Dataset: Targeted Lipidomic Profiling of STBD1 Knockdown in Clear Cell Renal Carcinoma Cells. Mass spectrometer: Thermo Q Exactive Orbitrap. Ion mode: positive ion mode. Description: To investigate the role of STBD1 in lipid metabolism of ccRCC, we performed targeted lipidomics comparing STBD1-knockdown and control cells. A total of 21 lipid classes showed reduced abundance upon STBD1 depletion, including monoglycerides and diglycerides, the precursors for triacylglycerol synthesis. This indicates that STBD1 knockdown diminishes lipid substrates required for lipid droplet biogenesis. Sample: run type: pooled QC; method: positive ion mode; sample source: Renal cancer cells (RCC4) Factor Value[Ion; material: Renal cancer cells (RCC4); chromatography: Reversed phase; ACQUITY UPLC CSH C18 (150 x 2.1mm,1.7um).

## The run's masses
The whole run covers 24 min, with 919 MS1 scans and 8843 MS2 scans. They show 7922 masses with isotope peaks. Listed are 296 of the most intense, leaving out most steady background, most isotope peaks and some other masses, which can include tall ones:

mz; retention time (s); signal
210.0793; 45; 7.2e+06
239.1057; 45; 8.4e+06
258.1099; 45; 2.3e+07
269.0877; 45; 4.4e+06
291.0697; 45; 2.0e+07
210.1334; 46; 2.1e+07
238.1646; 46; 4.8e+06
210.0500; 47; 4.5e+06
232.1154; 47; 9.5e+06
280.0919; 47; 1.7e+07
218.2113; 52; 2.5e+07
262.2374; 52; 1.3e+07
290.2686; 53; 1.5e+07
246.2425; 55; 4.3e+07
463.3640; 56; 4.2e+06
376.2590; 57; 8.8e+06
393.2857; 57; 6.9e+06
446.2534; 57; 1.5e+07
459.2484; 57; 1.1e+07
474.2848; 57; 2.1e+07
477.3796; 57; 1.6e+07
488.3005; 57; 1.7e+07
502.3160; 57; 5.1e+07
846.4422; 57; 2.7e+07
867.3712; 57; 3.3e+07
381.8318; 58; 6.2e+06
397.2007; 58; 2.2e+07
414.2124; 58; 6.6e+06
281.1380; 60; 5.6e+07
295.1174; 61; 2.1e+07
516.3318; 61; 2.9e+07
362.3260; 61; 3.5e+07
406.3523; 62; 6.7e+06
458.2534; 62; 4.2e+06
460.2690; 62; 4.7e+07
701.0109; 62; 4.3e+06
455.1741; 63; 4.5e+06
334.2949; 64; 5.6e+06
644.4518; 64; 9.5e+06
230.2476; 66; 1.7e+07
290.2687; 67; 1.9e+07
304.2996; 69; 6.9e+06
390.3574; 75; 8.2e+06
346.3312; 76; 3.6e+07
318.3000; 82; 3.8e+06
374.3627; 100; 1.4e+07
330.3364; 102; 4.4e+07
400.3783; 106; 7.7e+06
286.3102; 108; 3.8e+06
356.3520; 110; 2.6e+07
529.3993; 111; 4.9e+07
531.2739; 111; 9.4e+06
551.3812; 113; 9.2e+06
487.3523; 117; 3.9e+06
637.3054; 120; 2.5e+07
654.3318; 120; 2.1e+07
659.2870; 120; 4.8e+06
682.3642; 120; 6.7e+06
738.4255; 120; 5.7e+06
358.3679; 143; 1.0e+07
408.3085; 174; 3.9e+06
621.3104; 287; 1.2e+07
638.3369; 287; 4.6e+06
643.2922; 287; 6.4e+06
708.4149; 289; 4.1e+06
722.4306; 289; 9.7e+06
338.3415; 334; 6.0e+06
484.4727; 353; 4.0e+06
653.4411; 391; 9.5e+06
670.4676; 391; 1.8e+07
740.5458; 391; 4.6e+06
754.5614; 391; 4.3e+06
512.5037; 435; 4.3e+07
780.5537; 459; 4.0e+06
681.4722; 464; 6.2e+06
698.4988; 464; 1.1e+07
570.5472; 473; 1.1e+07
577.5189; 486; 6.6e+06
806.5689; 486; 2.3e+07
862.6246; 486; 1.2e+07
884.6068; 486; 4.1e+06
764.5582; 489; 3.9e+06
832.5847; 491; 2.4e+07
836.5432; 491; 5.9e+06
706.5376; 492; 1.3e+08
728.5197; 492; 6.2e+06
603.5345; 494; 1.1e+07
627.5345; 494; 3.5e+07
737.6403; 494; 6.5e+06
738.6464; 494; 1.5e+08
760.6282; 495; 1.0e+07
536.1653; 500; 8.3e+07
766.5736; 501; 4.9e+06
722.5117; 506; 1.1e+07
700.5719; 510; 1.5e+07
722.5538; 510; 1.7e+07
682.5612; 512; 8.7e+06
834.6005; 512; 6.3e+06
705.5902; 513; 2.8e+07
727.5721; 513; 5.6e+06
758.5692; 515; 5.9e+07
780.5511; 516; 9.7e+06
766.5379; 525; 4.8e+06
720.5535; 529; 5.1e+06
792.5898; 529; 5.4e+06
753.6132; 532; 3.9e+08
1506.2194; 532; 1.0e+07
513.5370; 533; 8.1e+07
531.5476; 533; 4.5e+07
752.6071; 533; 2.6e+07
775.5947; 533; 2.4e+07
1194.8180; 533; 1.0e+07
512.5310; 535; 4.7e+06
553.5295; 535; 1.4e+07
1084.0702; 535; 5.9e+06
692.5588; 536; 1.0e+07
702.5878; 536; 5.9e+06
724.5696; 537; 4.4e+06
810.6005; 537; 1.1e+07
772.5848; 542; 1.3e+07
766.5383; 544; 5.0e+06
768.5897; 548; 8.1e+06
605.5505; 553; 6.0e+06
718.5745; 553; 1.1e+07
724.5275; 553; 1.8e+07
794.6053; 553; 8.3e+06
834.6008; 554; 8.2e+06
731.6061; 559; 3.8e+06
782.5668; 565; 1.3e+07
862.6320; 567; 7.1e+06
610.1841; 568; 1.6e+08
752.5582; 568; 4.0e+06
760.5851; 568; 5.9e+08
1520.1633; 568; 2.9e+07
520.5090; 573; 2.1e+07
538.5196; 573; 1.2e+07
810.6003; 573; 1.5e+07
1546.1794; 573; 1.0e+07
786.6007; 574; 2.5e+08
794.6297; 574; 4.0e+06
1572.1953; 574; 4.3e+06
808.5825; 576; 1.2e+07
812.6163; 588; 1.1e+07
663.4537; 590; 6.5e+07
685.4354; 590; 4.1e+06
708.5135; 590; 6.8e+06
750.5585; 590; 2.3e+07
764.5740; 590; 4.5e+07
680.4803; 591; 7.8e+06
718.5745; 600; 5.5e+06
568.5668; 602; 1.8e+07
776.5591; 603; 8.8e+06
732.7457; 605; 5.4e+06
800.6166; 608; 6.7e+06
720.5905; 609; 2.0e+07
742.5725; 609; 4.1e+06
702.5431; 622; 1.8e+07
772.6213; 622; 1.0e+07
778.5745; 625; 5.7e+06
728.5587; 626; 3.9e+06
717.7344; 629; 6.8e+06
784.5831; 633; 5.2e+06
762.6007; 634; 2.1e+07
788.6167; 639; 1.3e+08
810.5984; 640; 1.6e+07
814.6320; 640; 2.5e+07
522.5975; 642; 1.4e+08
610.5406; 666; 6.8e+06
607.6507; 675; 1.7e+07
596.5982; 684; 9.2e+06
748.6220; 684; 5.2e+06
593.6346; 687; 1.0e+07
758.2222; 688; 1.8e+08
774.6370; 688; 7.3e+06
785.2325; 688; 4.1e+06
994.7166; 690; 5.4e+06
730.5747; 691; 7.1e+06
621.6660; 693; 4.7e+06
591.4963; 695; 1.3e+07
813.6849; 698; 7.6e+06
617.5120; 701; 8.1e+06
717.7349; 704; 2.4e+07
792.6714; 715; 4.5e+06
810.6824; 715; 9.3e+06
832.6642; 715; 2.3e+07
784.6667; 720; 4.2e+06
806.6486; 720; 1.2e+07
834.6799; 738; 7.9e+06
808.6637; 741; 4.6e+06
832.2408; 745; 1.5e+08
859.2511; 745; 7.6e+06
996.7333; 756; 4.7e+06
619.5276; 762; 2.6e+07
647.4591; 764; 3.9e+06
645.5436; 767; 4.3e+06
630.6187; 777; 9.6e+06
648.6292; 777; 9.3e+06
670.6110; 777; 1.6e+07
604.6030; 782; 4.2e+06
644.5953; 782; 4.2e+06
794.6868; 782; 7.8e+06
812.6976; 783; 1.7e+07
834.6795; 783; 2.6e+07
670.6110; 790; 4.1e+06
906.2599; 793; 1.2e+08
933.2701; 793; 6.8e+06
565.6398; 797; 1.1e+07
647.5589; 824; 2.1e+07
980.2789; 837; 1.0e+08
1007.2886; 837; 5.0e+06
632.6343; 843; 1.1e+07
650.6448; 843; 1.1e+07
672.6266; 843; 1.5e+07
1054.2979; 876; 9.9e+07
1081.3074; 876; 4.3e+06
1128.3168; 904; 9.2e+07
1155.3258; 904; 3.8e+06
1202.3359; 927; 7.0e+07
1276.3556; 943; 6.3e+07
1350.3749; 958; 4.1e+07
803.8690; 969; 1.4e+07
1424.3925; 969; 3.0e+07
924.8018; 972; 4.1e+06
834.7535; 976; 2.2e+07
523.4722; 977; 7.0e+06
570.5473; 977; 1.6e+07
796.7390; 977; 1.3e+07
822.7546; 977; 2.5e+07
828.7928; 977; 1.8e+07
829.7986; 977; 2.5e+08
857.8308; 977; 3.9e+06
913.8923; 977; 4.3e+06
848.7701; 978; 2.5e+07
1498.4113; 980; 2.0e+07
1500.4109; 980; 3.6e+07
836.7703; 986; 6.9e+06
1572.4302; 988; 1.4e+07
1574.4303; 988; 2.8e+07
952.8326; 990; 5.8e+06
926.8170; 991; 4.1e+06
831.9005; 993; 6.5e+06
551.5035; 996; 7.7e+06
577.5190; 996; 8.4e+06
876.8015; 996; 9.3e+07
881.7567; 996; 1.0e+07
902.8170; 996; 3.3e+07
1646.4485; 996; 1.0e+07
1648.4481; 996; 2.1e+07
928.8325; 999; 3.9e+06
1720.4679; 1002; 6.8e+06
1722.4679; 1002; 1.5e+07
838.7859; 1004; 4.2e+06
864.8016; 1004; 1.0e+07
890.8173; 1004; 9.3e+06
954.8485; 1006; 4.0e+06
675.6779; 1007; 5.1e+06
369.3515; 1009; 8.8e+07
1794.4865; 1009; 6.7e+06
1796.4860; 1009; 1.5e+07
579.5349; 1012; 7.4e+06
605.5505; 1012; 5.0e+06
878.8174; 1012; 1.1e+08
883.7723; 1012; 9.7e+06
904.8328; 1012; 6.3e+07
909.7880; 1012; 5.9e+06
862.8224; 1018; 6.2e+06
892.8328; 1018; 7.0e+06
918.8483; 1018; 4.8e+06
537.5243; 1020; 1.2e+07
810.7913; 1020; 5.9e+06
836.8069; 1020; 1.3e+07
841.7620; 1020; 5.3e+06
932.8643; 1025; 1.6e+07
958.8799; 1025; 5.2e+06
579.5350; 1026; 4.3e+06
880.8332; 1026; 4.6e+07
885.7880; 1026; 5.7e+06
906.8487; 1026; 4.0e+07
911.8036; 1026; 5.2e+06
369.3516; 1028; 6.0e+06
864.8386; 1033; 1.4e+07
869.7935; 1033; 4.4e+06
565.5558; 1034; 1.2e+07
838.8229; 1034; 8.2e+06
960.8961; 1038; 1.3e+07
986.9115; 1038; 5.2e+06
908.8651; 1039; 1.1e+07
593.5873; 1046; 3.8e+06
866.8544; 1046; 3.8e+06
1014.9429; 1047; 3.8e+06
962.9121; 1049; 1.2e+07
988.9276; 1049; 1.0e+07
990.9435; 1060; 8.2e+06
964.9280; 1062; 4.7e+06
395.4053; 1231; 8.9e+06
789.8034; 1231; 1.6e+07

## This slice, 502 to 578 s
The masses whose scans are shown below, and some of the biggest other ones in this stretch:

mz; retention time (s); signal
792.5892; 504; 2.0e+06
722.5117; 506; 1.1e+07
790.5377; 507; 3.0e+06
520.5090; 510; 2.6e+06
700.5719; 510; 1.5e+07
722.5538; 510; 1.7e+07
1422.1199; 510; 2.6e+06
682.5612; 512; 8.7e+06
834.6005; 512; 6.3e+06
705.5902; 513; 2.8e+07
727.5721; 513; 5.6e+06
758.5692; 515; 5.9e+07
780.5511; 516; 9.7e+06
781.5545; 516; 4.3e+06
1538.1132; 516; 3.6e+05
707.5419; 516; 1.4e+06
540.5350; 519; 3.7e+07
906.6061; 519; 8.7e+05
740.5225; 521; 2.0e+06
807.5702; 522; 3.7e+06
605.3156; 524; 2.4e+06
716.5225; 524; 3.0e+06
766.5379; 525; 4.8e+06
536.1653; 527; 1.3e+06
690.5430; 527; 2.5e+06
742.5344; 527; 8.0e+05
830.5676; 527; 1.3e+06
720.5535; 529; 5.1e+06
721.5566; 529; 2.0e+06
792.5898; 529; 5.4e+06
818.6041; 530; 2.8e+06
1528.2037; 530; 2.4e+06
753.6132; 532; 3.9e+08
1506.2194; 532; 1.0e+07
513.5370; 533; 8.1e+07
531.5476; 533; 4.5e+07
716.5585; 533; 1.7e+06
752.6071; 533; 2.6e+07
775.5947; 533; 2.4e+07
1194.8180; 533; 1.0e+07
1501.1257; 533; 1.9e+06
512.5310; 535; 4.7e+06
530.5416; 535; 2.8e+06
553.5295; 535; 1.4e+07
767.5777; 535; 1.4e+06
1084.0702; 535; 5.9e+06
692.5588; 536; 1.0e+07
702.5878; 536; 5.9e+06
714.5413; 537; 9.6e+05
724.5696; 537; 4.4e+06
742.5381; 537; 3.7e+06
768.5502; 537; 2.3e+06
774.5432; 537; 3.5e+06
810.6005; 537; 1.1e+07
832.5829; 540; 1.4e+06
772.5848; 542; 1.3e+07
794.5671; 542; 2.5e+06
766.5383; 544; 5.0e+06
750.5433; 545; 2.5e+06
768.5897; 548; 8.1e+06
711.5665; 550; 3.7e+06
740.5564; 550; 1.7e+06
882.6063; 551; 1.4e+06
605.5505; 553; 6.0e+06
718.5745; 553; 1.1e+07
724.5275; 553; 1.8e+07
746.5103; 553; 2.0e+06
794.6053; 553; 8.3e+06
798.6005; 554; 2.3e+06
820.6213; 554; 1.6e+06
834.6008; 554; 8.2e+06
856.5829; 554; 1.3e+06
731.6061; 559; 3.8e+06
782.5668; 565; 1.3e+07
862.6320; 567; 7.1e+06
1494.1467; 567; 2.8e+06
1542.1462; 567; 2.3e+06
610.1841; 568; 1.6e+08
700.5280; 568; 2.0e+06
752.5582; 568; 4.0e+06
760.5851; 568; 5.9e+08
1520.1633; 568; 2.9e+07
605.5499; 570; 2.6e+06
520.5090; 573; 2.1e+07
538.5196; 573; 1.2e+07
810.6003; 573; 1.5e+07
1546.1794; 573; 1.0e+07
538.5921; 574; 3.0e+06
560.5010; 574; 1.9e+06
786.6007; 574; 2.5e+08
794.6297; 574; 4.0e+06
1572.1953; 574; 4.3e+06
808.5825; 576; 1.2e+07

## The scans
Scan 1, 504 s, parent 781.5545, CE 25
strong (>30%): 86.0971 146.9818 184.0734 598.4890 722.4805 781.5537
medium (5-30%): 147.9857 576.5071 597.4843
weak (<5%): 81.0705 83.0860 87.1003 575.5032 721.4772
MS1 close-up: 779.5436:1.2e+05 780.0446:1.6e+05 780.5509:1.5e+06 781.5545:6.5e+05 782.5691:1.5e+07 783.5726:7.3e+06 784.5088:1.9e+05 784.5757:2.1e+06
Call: Composition C44H79NO8P+; not identified further. Class: Glycerophospholipids. What was isolated is the M+1 isotope of that ion.

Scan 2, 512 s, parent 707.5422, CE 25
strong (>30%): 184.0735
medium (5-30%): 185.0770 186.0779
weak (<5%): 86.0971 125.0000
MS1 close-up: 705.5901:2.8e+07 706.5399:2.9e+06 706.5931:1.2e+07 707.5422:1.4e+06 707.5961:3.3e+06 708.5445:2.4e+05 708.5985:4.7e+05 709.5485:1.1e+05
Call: Probably PC 30:0, C38H76NO8P, as [M+H]+. What was isolated is the M+1 isotope of that ion. The spectrum may be mixed.

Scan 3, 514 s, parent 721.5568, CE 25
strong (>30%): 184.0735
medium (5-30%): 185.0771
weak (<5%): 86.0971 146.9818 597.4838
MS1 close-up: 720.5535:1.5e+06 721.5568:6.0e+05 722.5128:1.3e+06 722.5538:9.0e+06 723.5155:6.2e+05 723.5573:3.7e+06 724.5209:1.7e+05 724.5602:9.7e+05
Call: Probably PC 31:0, C39H78NO8P, as [M+H]+. What was isolated is the M+1 isotope of that ion.

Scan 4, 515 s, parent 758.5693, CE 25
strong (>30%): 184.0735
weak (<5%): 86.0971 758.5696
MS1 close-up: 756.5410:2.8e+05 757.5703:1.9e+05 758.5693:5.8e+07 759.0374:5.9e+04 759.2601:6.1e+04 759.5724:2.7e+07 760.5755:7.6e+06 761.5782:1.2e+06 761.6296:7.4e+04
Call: Lipid PC 34:2 (C42H80NO8P, [M+H]+); chains and positions are not fixed.

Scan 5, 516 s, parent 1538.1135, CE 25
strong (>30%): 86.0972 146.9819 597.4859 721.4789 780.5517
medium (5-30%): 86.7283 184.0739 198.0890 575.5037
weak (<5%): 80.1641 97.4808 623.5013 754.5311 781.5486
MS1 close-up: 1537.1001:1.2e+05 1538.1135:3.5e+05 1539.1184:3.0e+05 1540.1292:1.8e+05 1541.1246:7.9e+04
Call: Appears at about the same time as scan 4, and together they fit one molecule, C42H80NO8P, as [M+H]+ there and [2M+Na]+ here. The ion is then C84H160N2NaO16P2+.

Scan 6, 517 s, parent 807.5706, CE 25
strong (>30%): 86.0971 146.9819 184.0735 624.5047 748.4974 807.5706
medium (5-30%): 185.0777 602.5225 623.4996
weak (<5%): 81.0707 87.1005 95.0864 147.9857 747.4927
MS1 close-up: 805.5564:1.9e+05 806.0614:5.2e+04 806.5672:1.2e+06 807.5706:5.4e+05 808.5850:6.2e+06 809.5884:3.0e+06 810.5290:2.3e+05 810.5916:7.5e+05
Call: Probably PC O-36:4;O, C44H82NO8P, as [M+Na]+. What was isolated is the M+1 isotope of that ion.

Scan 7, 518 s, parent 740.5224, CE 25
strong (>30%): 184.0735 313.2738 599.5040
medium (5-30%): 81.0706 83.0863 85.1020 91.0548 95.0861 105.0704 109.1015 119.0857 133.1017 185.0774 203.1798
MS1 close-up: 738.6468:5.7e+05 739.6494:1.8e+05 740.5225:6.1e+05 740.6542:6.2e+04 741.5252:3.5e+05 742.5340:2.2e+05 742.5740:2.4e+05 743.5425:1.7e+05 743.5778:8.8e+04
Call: Composition C41H75NO8P+; not identified further.

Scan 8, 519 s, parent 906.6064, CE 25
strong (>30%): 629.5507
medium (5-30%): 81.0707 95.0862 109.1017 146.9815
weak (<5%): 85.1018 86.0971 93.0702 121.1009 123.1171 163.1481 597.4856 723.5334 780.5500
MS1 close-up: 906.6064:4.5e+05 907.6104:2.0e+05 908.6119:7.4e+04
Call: Composition C47H89NO13P+; not identified further.

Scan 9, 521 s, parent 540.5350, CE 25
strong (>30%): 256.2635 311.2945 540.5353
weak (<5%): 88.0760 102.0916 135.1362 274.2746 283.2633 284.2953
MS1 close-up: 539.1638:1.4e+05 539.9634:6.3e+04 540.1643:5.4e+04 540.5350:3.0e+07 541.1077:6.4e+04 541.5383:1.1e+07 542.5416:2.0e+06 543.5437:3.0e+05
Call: Composition C34H70NO3+; not identified further.

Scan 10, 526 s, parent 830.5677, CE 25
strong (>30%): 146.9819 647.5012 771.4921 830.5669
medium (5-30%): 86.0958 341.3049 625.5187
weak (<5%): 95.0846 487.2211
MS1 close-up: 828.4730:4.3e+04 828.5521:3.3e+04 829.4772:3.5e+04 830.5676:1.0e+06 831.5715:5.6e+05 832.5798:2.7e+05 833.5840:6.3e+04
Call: Likely formula C46H82NO8P ([M+Na]+, ion C46H82NNaO8P+).

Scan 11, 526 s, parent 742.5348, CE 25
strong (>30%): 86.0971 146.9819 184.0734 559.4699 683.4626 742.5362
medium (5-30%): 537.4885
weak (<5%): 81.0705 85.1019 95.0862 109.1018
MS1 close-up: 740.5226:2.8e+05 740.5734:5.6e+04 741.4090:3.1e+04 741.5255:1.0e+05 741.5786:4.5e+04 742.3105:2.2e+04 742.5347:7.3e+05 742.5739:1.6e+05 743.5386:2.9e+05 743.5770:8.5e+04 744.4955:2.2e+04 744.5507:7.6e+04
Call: Probably PC 31:0, C39H78NO8P, as [M+Na]+.

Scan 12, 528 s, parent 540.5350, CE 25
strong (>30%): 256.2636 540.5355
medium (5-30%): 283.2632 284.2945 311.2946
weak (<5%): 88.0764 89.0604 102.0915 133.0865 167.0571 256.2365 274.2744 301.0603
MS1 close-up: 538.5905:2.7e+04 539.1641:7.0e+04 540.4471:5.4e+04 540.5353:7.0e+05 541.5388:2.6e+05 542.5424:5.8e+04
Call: Composition C34H70NO3+; not identified further.

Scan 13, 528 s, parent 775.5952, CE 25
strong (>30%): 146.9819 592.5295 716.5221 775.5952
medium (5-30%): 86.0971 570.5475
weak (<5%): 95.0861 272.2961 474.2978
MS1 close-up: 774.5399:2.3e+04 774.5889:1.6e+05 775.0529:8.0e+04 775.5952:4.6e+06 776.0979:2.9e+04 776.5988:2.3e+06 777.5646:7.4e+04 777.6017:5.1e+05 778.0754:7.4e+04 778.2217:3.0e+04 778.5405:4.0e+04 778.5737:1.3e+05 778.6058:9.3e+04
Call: Composition C42H84N2O8P+; not identified further. Another ion of the same compound would help confirm this.

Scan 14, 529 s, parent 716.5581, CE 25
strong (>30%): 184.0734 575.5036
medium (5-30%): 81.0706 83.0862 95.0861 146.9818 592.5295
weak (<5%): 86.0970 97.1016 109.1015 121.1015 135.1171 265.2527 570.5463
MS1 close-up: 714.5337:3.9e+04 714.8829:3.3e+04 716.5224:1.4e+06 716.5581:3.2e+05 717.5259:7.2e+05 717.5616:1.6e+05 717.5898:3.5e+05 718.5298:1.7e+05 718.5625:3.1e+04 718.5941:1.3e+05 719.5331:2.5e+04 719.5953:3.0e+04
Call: Composition C40H79NO7P+; not identified further. A better scan would help confirm this. The spectrum may be mixed.

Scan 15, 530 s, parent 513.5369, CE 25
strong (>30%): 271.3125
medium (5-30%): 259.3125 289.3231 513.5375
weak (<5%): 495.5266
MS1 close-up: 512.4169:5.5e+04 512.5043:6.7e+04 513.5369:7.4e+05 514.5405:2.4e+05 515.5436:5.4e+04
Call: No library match. Ranked ion formulas (unconfirmed): C32H69N2O2+, score 0.22.

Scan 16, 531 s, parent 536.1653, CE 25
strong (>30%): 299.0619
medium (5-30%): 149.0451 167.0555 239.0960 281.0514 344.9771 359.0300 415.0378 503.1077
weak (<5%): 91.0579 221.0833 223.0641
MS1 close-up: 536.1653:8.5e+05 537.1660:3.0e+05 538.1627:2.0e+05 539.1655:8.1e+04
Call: Likely siloxane background ion.

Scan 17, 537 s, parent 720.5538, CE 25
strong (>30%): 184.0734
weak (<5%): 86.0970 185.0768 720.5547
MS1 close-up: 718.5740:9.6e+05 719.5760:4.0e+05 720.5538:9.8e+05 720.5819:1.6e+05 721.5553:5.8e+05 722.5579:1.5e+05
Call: Appears at about the same time as scan 11, and together they fit one molecule, C39H78NO8P, as [M+Na]+ there and [M+H]+ here. phosphatidylcholine; PC 31:0; C39H78NO8P; [M+H]+.

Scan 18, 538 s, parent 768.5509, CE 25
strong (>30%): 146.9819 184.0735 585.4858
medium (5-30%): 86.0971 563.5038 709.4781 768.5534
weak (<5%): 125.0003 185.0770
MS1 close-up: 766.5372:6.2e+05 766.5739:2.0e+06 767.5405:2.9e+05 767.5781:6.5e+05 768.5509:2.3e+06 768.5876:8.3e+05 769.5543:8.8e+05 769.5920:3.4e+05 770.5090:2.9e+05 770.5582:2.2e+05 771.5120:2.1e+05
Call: Tentative composition C41H80NNaO8P+.

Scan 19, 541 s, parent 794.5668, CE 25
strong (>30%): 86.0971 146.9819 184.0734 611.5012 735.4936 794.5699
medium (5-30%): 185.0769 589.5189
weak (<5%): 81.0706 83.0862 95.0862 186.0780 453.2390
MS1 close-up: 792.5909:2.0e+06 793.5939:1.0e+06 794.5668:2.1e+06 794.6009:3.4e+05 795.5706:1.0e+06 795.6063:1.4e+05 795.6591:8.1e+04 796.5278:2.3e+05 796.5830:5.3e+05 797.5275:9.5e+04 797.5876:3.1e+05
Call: Tentative composition C43H82NNaO8P+.

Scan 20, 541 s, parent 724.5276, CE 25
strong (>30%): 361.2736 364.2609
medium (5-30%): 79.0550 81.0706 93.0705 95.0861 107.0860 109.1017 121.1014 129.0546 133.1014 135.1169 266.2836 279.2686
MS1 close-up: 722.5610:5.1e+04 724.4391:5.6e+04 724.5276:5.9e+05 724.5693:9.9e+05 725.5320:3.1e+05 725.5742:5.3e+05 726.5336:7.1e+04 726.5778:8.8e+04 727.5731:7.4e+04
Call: Composition C41H75NO7P+; not identified further. The spectrum may be mixed.

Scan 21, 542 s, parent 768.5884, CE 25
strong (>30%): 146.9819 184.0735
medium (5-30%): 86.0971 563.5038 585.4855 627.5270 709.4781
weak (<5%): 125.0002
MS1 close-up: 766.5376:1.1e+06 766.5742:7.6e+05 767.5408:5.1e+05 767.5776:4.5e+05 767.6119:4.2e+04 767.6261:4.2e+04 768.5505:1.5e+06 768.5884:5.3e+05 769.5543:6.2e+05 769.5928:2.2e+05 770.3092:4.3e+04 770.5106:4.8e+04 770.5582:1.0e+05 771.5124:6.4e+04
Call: Composition C44H83NO7P+; not identified further. A better scan would help confirm this. The spectrum may be mixed.

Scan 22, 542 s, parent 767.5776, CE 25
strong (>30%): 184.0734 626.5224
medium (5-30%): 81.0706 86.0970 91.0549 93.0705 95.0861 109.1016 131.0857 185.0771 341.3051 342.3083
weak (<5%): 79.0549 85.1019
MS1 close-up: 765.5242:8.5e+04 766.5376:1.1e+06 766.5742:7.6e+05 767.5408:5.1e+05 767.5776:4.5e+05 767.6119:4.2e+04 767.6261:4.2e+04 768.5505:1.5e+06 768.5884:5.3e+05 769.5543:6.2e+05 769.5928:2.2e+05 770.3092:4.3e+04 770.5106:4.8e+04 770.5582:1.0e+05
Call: Composition C44H81NO7P+; not identified further. What was isolated is the M+1 isotope of that ion. The spectrum may be mixed.

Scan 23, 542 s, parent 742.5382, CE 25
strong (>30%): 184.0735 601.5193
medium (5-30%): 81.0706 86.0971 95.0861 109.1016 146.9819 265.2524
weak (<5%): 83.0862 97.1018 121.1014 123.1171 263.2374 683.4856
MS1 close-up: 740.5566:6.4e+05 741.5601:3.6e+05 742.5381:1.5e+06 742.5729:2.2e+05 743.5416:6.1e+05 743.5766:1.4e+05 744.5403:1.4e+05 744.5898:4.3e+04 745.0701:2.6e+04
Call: Composition C41H77NO8P+; not identified further.

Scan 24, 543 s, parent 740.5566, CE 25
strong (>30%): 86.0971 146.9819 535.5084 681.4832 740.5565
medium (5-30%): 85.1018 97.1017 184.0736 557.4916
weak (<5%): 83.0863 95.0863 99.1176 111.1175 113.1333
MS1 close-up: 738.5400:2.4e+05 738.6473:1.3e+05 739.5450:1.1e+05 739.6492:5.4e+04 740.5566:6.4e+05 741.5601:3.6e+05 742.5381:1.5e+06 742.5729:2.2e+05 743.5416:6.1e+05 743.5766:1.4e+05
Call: Tentative composition C40H80NNaO7P+.

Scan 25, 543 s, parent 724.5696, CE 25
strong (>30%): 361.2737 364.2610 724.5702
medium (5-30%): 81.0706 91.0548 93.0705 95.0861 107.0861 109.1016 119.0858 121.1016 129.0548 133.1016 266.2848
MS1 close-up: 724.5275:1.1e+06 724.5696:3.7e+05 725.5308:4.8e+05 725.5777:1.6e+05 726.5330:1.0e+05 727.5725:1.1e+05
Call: Tentatively the lipid HexCer 34:0;O2 (C40H79NO8, [M+Na]+). Another ion of the same compound would help confirm this. The spectrum may be mixed.

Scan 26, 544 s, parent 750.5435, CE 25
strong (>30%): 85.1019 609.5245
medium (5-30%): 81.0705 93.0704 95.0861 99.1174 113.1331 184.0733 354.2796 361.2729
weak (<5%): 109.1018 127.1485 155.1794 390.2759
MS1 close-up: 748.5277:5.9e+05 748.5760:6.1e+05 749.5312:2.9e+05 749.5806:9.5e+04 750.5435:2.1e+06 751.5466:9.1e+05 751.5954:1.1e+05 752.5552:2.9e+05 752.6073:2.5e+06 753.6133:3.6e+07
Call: Composition C43H77NO7P+; not identified further.

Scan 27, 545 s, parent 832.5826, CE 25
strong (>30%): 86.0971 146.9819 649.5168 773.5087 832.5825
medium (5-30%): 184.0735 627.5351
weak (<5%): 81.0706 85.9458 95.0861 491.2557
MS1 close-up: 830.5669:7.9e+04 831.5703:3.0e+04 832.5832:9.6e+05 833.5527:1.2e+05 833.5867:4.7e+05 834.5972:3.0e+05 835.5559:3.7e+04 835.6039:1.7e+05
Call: Composition C46H84NNaO8P+; not identified further. Class: Glycerophospholipids.

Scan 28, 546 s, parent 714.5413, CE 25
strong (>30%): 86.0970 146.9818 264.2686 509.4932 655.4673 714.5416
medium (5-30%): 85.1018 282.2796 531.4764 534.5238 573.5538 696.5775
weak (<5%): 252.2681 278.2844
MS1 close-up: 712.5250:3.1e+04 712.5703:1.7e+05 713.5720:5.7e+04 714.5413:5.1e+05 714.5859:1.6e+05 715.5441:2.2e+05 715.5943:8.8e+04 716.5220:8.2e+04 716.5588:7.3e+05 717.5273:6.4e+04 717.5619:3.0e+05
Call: Composition C38H78NNaO7P+; not identified further.

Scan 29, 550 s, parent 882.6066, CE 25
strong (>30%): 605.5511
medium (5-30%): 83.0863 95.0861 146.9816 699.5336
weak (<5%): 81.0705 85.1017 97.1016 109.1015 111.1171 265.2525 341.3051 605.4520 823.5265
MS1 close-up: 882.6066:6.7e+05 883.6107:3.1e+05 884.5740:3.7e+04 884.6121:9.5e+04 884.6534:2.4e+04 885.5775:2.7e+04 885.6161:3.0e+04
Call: Likely formula C45H85O13P ([M+NH4]+, ion C45H89NO13P+).

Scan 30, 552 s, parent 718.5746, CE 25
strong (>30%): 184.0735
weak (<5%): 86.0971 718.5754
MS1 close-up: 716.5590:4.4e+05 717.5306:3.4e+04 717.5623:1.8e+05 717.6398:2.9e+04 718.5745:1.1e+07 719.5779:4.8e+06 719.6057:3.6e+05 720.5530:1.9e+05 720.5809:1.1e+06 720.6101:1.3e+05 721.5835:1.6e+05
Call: Likely formula C40H80NO7P ([M+H]+, ion C40H81NO7P+). Class: Glycerophospholipids.

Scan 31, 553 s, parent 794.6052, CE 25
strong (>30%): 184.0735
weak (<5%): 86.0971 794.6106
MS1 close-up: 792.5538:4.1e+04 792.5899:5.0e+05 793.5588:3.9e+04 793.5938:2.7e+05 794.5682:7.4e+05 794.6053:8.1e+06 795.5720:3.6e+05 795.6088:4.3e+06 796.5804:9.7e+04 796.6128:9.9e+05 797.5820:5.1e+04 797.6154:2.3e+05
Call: [M+H]+ of PC O-38:5, C46H84NO7P (rule-based lipid annotation).

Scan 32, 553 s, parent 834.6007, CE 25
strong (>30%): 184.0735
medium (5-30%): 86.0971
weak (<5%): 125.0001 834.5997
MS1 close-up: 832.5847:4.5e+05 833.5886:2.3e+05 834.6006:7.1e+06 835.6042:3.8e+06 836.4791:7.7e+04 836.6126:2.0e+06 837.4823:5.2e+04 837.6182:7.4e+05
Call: Likely formula C48H84NO8P ([M+H]+, ion C48H85NO8P+). Class: Glycerophospholipids.

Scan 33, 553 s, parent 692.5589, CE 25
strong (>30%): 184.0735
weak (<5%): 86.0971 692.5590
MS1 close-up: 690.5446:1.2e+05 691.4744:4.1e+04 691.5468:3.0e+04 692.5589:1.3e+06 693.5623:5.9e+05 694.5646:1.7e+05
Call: Lipid PC O-30:0 (C38H78NO7P, [M+H]+); chains and positions are not fixed.

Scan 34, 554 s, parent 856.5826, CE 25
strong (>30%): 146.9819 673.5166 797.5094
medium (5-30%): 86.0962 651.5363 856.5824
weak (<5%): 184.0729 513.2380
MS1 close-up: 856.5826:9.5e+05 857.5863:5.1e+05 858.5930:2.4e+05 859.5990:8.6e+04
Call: Comes out with scan 32, and the two masses fit one molecule, C48H84NO8P, as [M+H]+ there and [M+Na]+ here. Tentatively the lipid PC 40:6 (C48H84NO8P, [M+Na]+).

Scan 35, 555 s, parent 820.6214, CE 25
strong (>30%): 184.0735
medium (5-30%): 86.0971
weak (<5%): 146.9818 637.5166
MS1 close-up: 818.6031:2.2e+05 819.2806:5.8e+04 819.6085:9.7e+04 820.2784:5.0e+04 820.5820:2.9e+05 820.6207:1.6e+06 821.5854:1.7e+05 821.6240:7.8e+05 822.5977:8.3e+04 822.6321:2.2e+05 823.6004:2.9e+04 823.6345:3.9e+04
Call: Likely formula C48H86NO7P ([M+H]+, ion C48H87NO7P+).

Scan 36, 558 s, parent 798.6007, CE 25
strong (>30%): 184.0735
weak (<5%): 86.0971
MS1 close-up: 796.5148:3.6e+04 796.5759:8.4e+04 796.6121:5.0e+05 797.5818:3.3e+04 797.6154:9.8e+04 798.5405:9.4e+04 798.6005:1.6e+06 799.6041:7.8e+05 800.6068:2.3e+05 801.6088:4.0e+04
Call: Tentative composition C45H85NO8P+.

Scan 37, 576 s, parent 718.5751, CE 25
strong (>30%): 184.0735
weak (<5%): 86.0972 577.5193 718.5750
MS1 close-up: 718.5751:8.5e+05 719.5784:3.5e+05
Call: [M+H]+ of PC O-32:1, C40H80NO7P (rule-based lipid annotation).

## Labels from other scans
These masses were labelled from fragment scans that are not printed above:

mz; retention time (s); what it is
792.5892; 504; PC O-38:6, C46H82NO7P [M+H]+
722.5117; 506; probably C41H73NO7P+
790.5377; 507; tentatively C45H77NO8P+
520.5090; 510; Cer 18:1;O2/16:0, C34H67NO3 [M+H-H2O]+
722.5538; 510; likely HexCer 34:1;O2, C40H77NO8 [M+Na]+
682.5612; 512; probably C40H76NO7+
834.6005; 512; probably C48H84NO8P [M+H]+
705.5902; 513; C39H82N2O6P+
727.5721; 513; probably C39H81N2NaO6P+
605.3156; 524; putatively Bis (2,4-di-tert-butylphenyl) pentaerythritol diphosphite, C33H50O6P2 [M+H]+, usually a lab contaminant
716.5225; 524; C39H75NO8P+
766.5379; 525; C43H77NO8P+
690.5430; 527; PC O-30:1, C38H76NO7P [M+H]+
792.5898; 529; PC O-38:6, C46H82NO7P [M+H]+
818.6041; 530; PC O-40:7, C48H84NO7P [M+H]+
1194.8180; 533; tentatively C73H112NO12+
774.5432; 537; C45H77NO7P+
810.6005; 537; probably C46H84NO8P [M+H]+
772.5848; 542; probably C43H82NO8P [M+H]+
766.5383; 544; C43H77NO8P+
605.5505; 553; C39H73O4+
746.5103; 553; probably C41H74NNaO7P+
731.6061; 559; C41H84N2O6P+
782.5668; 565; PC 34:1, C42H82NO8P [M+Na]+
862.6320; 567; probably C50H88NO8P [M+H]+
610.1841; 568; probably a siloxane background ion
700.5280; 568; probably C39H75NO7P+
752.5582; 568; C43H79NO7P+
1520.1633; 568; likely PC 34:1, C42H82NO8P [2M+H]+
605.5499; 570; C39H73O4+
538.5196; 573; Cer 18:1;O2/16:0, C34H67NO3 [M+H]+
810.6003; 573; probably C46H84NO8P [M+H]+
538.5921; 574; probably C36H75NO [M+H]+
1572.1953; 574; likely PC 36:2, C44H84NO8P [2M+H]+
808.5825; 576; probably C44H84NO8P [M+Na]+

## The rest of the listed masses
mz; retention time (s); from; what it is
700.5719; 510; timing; probably [M+H]+ of the molecule that gives 722.5538 (likely HexCer 34:1;O2)
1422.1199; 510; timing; probably [2M+Na]+ of the molecule that gives 722.5538 (likely HexCer 34:1;O2)
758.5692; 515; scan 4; PC 34:2, C42H80NO8P [M+H]+
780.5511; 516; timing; probably [M+Na]+ of the molecule that gives 758.5692 (PC 34:2)
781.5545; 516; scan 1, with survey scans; probably an isotope peak of 780.5511
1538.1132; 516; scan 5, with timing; probably [2M+Na]+ of the molecule that gives 758.5692 (PC 34:2)
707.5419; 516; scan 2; perhaps an isotope peak of C38H77NO8P+
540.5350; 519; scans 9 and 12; probably C34H70NO3+
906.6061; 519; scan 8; probably C47H89NO13P+
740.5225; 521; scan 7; probably C41H75NO8P+
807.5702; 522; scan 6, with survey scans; probably an isotope peak of 806.5668
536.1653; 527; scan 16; probably a siloxane background ion
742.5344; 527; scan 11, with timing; probably [M+Na]+ of the molecule that gives 720.5535 (PC 31:0)
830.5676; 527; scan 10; probably C46H82NO8P [M+Na]+
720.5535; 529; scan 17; PC 31:0, C39H78NO8P [M+H]+
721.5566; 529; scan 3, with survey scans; probably an isotope peak of 720.5535
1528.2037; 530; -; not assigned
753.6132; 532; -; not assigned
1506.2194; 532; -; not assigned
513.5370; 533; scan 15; not assigned
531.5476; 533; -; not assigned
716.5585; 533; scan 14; probably C40H79NO7P+ (the spectrum may be mixed)
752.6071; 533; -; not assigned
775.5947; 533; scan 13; probably C42H84N2O8P+
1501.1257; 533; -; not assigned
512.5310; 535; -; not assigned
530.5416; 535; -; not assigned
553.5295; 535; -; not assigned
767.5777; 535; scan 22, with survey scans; probably an isotope peak of 766.5739
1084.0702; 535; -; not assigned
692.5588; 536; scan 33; PC O-30:0, C38H78NO7P [M+H]+
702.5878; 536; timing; probably [M+H]+ of the molecule that gives 724.5696 (tentatively HexCer 34:0;O2)
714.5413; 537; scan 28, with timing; probably [M+Na]+ of the molecule that gives 692.5588 (PC O-30:0)
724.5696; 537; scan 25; tentatively HexCer 34:0;O2, C40H79NO8 [M+Na]+ (the spectrum may be mixed)
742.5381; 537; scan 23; probably C41H77NO8P+
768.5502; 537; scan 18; tentatively C41H80NNaO8P+
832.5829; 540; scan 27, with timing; probably [M+Na]+ of the molecule that gives 810.6005 (C46H84NO8P)
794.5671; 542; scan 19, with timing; probably [M+Na]+ of the molecule that gives 772.5848 (C43H82NO8P)
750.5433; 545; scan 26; probably C43H77NO7P+
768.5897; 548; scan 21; probably C44H83NO7P+ (the spectrum may be mixed)
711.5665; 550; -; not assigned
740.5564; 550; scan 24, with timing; probably [M+Na]+ of the molecule that gives 718.5745 (PC O-32:1)
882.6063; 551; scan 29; probably C45H85O13P [M+NH4]+
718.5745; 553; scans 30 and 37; PC O-32:1, C40H80NO7P [M+H]+
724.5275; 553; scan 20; probably C41H75NO7P+ (the spectrum may be mixed)
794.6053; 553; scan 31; PC O-38:5, C46H84NO7P [M+H]+
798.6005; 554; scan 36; tentatively C45H85NO8P+
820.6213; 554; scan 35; probably C48H86NO7P [M+H]+
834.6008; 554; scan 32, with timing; probably [M+H]+ of the molecule that gives 856.5829 (tentatively PC 40:6)
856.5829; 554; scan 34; tentatively PC 40:6, C48H84NO8P [M+Na]+
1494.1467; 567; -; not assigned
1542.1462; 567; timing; probably [2M+Na]+ of the molecule that gives 782.5668 (PC 34:1)
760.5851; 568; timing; probably [M+H]+ of the molecule that gives 782.5668 (PC 34:1)
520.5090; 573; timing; probably [M+H-H2O]+ of the molecule that gives 538.5196 (Cer 18:1;O2/16:0)
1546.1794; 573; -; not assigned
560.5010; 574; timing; probably [M+Na]+ of the molecule that gives 538.5196 (Cer 18:1;O2/16:0)
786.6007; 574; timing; probably [M+H]+ of the molecule that gives 1572.1953 (likely PC 36:2)
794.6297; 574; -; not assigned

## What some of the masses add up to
- At 510 s, 3 masses probably come from one molecule, likely HexCer 34:1;O2 (C40H77NO8): 722.5538 [M+Na]+, 700.5719 [M+H]+ and 1422.1199 [2M+Na]+.
- At 515 s, 3 masses probably come from one molecule, PC 34:2 (C42H80NO8P): 758.5692 [M+H]+, 780.5511 [M+Na]+ and 1538.1132 [2M+Na]+.
- At 529 s, 2 masses probably come from one molecule, PC 31:0 (C39H78NO8P): 720.5535 [M+H]+ and 742.5344 [M+Na]+.
- At 536 s, 2 masses probably come from one molecule, PC O-30:0 (C38H78NO7P): 692.5588 [M+H]+ and 714.5413 [M+Na]+.
- At 537 s, 2 masses probably come from one molecule, tentatively HexCer 34:0;O2 (C40H79NO8): 724.5696 [M+Na]+ and 702.5878 [M+H]+.
- At 537 s, 2 masses probably come from one molecule, C46H84NO8P: 810.6005 [M+H]+ and 832.5829 [M+Na]+.
- At 542 s, 2 masses probably come from one molecule, C43H82NO8P: 772.5848 [M+H]+ and 794.5671 [M+Na]+.
- At 553 s, 2 masses probably come from one molecule, PC O-32:1 (C40H80NO7P): 718.5745 [M+H]+ and 740.5564 [M+Na]+.
- At 554 s, 2 masses probably come from one molecule, tentatively PC 40:6 (C48H84NO8P): 856.5829 [M+Na]+ and 834.6008 [M+H]+.
- At 565 s, 3 masses probably come from one molecule, PC 34:1 (C42H82NO8P): 782.5668 [M+Na]+, 760.5851 [M+H]+ and 1542.1462 [2M+Na]+.
- At 573 s, 3 masses probably come from one molecule, Cer 18:1;O2/16:0 (C34H67NO3): 538.5196 [M+H]+, 560.5010 [M+Na]+ and 520.5090 [M+H-H2O]+.
- At 574 s, 2 masses probably come from one molecule, likely PC 36:2 (C44H84NO8P): 1572.1953 [2M+H]+ and 786.6007 [M+H]+.